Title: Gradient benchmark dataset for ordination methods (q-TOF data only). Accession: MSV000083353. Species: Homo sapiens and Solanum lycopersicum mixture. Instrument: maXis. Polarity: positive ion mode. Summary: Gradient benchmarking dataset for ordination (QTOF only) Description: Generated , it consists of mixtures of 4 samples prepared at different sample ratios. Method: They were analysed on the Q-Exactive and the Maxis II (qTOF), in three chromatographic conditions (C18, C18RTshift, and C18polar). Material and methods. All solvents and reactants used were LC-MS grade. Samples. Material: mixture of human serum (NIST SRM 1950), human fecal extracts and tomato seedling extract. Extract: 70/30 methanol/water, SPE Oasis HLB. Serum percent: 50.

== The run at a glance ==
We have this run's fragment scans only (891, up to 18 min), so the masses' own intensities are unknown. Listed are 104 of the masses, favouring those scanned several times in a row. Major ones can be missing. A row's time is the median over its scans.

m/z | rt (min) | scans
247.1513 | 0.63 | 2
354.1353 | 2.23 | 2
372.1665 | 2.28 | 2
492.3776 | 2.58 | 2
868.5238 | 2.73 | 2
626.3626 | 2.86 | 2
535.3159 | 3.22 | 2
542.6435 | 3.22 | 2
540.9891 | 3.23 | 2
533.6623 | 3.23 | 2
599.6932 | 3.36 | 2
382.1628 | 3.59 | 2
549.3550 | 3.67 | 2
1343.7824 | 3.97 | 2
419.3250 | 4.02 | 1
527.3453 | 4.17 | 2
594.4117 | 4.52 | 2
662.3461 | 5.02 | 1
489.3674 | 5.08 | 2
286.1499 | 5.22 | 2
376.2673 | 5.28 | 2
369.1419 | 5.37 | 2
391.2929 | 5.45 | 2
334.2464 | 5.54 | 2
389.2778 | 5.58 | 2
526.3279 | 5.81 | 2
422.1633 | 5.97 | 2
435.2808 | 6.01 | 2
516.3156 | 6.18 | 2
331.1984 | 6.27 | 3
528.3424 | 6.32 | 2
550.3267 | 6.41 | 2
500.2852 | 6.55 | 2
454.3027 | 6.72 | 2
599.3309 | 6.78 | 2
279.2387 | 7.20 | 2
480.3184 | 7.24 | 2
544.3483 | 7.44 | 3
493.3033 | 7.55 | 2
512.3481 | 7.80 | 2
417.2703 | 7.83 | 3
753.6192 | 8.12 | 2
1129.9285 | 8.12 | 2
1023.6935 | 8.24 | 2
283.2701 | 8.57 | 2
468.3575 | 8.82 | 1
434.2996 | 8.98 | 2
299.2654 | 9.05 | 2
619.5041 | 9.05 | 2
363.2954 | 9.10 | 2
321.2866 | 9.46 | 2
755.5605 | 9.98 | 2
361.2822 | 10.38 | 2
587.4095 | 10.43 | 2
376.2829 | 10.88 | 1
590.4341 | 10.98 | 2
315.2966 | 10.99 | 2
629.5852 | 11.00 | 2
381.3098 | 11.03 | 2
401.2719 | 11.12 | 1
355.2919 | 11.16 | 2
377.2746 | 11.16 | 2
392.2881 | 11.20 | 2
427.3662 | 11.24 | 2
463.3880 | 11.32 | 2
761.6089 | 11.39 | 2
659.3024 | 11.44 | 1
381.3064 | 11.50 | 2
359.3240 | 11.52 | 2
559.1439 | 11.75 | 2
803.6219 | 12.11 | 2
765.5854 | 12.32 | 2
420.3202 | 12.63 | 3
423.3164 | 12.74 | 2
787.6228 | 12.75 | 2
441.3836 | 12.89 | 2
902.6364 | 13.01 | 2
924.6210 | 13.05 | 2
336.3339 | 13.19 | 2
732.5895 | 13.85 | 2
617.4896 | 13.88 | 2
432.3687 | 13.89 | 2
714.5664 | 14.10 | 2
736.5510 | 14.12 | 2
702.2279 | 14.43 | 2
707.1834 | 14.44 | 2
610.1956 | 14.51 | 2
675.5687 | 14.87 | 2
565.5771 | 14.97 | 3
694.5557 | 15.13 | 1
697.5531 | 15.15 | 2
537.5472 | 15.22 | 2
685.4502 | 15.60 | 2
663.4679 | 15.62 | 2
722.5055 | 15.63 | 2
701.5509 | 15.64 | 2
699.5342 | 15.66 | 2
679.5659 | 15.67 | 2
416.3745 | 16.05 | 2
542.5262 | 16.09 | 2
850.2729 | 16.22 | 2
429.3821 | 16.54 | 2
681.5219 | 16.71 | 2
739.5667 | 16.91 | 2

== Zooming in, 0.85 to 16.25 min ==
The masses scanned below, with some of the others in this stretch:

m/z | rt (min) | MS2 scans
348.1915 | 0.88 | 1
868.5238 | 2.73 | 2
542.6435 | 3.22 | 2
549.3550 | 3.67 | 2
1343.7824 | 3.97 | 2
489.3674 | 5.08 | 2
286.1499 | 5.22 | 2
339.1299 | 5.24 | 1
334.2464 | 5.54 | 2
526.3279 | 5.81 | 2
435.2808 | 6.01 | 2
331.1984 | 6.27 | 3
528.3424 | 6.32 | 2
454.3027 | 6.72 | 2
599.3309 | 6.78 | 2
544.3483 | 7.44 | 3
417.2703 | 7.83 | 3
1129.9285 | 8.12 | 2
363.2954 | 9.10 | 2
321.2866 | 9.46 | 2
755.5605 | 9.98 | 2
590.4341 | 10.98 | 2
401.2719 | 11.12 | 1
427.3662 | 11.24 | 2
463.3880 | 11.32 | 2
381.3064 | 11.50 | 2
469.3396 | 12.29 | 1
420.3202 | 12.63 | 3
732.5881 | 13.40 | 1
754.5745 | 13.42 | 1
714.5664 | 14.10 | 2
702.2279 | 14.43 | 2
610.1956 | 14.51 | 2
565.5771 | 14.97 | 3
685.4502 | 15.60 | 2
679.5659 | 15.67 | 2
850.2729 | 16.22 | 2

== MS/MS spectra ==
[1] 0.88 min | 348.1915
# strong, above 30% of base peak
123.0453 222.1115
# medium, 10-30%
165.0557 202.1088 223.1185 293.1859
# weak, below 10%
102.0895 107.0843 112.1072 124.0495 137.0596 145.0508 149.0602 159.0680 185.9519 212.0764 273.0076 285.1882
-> Ion formula probably C18H26N3O4+. This ion alone may not settle the call.
Annotated peaks:
  293.1859 C16H25N2O3+ (C2HNO lost)
  222.1115 C12H16NO3+ (C6H10N2O lost)
  202.1088 C9H16NO4+ (C9H10N2 lost)
  165.0557 C9H9O3+ (C9H17N3O lost)
  149.0602 C9H9O2+ (C9H17N3O2 lost)
  145.0508 C6H9O4+
  137.0596 C8H9O2+
  123.0453 C7H7O2+
  107.0843 C8H11+
  102.0895 C5H12NO+

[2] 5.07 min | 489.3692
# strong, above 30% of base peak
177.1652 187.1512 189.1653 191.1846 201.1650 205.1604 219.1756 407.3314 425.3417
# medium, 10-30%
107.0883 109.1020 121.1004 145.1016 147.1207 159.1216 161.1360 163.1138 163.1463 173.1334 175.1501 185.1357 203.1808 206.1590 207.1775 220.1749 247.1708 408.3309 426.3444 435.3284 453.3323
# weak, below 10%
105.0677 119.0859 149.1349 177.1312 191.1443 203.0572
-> Ion formula probably C29H49N2O4+. This ion alone may not settle the call.
Annotated peaks:
  247.1708 C16H23O2+
  219.1756 C15H23O+
  205.1604 C14H21O+
  203.1808 C15H23+
  201.1650 C15H21+
  191.1443 C13H19O+
  189.1653 C14H21+
  177.1652 C13H21+
  173.1334 C13H17+
  163.1463 C12H19+
  145.1016 C11H13+
  121.1004 C9H13+
  119.0859 C9H11+
  109.1020 C8H13+
  105.0677 C3H9N2O2+

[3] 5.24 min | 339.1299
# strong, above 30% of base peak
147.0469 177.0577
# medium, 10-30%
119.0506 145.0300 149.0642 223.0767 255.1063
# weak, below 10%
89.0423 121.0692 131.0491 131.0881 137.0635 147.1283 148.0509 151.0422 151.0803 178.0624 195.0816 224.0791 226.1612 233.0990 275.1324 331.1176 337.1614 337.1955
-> Ion C19H19N2O4+, likely [M+H]+ of C19H18N2O4; structure open.

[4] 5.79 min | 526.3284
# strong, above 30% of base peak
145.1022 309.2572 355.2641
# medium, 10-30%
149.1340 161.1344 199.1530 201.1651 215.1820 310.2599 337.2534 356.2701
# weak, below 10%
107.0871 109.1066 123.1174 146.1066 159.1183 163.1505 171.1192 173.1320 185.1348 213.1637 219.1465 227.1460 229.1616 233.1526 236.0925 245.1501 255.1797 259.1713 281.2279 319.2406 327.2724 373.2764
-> Ion formula probably C26H50NNaO6P+. This ion alone may not settle the call.
Annotated peaks:
  373.2764 C24H37O3+
  281.2279 C21H29+
  259.1713 C17H23O2+
  245.1501 C14H22NaO2+
  201.1651 C15H21+
  159.1183 C12H15+
  149.1340 C11H17+
  145.1022 C11H13+
  123.1174 C9H15+
  107.0871 C8H11+

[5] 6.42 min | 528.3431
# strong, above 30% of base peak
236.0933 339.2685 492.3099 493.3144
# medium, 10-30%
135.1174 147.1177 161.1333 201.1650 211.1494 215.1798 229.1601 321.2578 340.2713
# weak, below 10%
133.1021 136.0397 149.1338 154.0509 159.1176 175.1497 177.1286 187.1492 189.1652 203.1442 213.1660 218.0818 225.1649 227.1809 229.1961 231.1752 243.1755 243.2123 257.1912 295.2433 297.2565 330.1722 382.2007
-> Ion formula probably C26H52NNaO6P+. This ion alone may not settle the call.
Annotated peaks:
  257.1912 C18H25O+
  243.2123 C18H27+
  243.1755 C17H23O+
  231.1752 C16H23O+
  229.1961 C17H25+
  229.1601 C16H21O+
  227.1809 C17H23+
  225.1649 C17H21+
  215.1798 C16H23+
  213.1660 C16H21+
  211.1494 C16H19+
  203.1442 C14H19O+
  201.1650 C15H21+
  189.1652 C14H21+
  187.1492 C14H19+
  177.1286 C12H17O+
  175.1497 C13H19+
  161.1333 C12H17+
  159.1176 C12H15+
  154.0509 C7H8NO3+
  149.1338 C11H17+
  147.1177 C11H15+
  136.0397 C7H6NO2+
  135.1174 C10H15+
  133.1021 C10H13+

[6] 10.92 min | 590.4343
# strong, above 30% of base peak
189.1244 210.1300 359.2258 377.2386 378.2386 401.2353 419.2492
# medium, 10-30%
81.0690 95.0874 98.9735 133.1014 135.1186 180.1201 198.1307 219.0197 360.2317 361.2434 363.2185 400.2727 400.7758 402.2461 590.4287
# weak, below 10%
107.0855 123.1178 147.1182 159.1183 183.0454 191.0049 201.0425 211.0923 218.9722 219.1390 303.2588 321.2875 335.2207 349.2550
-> Ion formula probably C33H61NNaO6+. This ion alone may not settle the call.

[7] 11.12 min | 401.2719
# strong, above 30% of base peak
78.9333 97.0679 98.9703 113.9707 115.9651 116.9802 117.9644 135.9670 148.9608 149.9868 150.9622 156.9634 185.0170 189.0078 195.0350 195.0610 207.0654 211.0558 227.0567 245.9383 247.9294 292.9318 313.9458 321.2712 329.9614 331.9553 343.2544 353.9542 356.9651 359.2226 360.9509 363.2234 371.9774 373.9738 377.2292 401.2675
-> Ion formula probably C25H37O4+. This scan alone may not settle the call. Much of the strong signal is not assigned to this ion.

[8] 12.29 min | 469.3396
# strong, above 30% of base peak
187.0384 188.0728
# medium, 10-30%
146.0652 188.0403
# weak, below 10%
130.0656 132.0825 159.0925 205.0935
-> Ion formula probably C29H45N2O3+.
Annotated peaks:
  187.0384 C11H7O3+
  159.0925 C10H11N2+
  132.0825 C9H10N+
  130.0656 C9H8N+

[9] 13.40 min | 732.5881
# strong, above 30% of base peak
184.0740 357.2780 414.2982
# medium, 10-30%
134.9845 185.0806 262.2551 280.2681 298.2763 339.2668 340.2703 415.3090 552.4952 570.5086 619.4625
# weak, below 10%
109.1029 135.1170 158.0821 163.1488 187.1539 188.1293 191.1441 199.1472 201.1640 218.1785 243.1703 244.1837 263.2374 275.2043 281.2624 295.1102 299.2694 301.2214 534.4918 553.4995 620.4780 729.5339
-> Tentatively the lipid PC O-33:1 (C41H82NO7P, [M+H]+).
Annotated peaks:
  619.4625 C34H68O7P+ (C7H15N lost)
  414.2982 C19H45NO6P+
  357.2780 C24H37O2+
  298.2763 C18H36NO2+
  263.2374 C18H31O+
  262.2551 C18H32N+
  201.1640 C15H21+
  199.1472 C15H19+
  191.1441 C13H19O+
  188.1293 C9H18NO3+
  185.0806 C9H13O4+
  163.1488 C12H19+
  158.0821 C7H12NO3+
  135.1170 C10H15+
  134.9845 C3H4O4P+
  109.1029 C8H13+

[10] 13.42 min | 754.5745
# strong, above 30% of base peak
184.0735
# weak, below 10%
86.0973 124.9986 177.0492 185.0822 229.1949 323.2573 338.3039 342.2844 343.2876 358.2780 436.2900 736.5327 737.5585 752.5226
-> Elutes with scan 9, and the two masses fit one molecule, C41H82NO7P, as [M+H]+ there and [M+Na]+ here. So this ion is probably C41H82NNaO7P+.
Annotated peaks:
  436.2900 C23H44NNaO3P+
  185.0822 C9H13O4+
  86.0973 C5H12N+

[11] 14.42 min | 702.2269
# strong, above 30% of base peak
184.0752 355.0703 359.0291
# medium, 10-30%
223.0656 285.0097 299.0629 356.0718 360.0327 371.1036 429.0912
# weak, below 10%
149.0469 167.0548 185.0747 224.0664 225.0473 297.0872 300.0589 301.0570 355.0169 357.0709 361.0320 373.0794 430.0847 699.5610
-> Reads as siloxane background ion.

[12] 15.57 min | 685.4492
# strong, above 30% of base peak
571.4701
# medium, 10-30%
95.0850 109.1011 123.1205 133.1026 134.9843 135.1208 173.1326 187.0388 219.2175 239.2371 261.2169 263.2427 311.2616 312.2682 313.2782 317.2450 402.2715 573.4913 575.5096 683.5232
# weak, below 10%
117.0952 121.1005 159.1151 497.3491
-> Ion formula probably C37H66O9P+. This scan alone may not settle the call.

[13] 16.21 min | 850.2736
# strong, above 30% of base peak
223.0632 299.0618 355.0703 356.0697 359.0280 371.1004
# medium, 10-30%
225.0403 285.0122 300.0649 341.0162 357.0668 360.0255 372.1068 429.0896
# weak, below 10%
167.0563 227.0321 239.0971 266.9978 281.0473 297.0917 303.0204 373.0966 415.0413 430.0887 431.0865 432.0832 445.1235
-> Reads as siloxane background ion.

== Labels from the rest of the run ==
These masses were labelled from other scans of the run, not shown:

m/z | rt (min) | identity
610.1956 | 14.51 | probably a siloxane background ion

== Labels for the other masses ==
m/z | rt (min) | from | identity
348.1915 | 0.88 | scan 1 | tentatively C18H26N3O4+
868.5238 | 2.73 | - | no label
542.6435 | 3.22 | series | probably an ethoxylated polymer, in a series with steps of C2H4O
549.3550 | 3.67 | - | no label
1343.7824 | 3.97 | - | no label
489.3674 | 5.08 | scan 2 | tentatively C29H49N2O4+
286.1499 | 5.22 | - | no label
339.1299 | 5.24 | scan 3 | probably C19H18N2O4 [M+H]+
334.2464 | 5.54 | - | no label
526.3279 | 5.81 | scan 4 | tentatively C26H50NNaO6P+
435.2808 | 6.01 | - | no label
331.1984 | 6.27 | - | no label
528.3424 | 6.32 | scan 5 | tentatively C26H52NNaO6P+
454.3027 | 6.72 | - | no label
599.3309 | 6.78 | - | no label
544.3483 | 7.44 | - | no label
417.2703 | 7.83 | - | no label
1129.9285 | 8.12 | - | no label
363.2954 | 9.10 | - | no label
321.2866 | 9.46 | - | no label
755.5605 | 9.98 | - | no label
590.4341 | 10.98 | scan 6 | tentatively C33H61NNaO6+
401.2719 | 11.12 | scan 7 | tentatively C25H37O4+ (the spectrum may be mixed)
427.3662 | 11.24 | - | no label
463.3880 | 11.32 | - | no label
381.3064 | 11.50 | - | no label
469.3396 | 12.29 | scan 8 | tentatively C29H45N2O3+
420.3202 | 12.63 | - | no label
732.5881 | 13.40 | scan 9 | tentatively PC O-33:1, C41H82NO7P [M+H]+
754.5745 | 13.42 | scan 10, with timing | probably [M+Na]+ of the molecule that gives 732.5881 (tentatively PC O-33:1)
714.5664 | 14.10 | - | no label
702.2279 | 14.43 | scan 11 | probably a siloxane background ion
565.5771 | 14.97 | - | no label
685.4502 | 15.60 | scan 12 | tentatively C37H66O9P+
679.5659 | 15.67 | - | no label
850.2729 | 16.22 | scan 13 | probably a siloxane background ion

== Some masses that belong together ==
- At 13.40 min, 2 masses probably come from one molecule, tentatively PC O-33:1 (C41H82NO7P): 732.5881 [M+H]+ and 754.5745 [M+Na]+.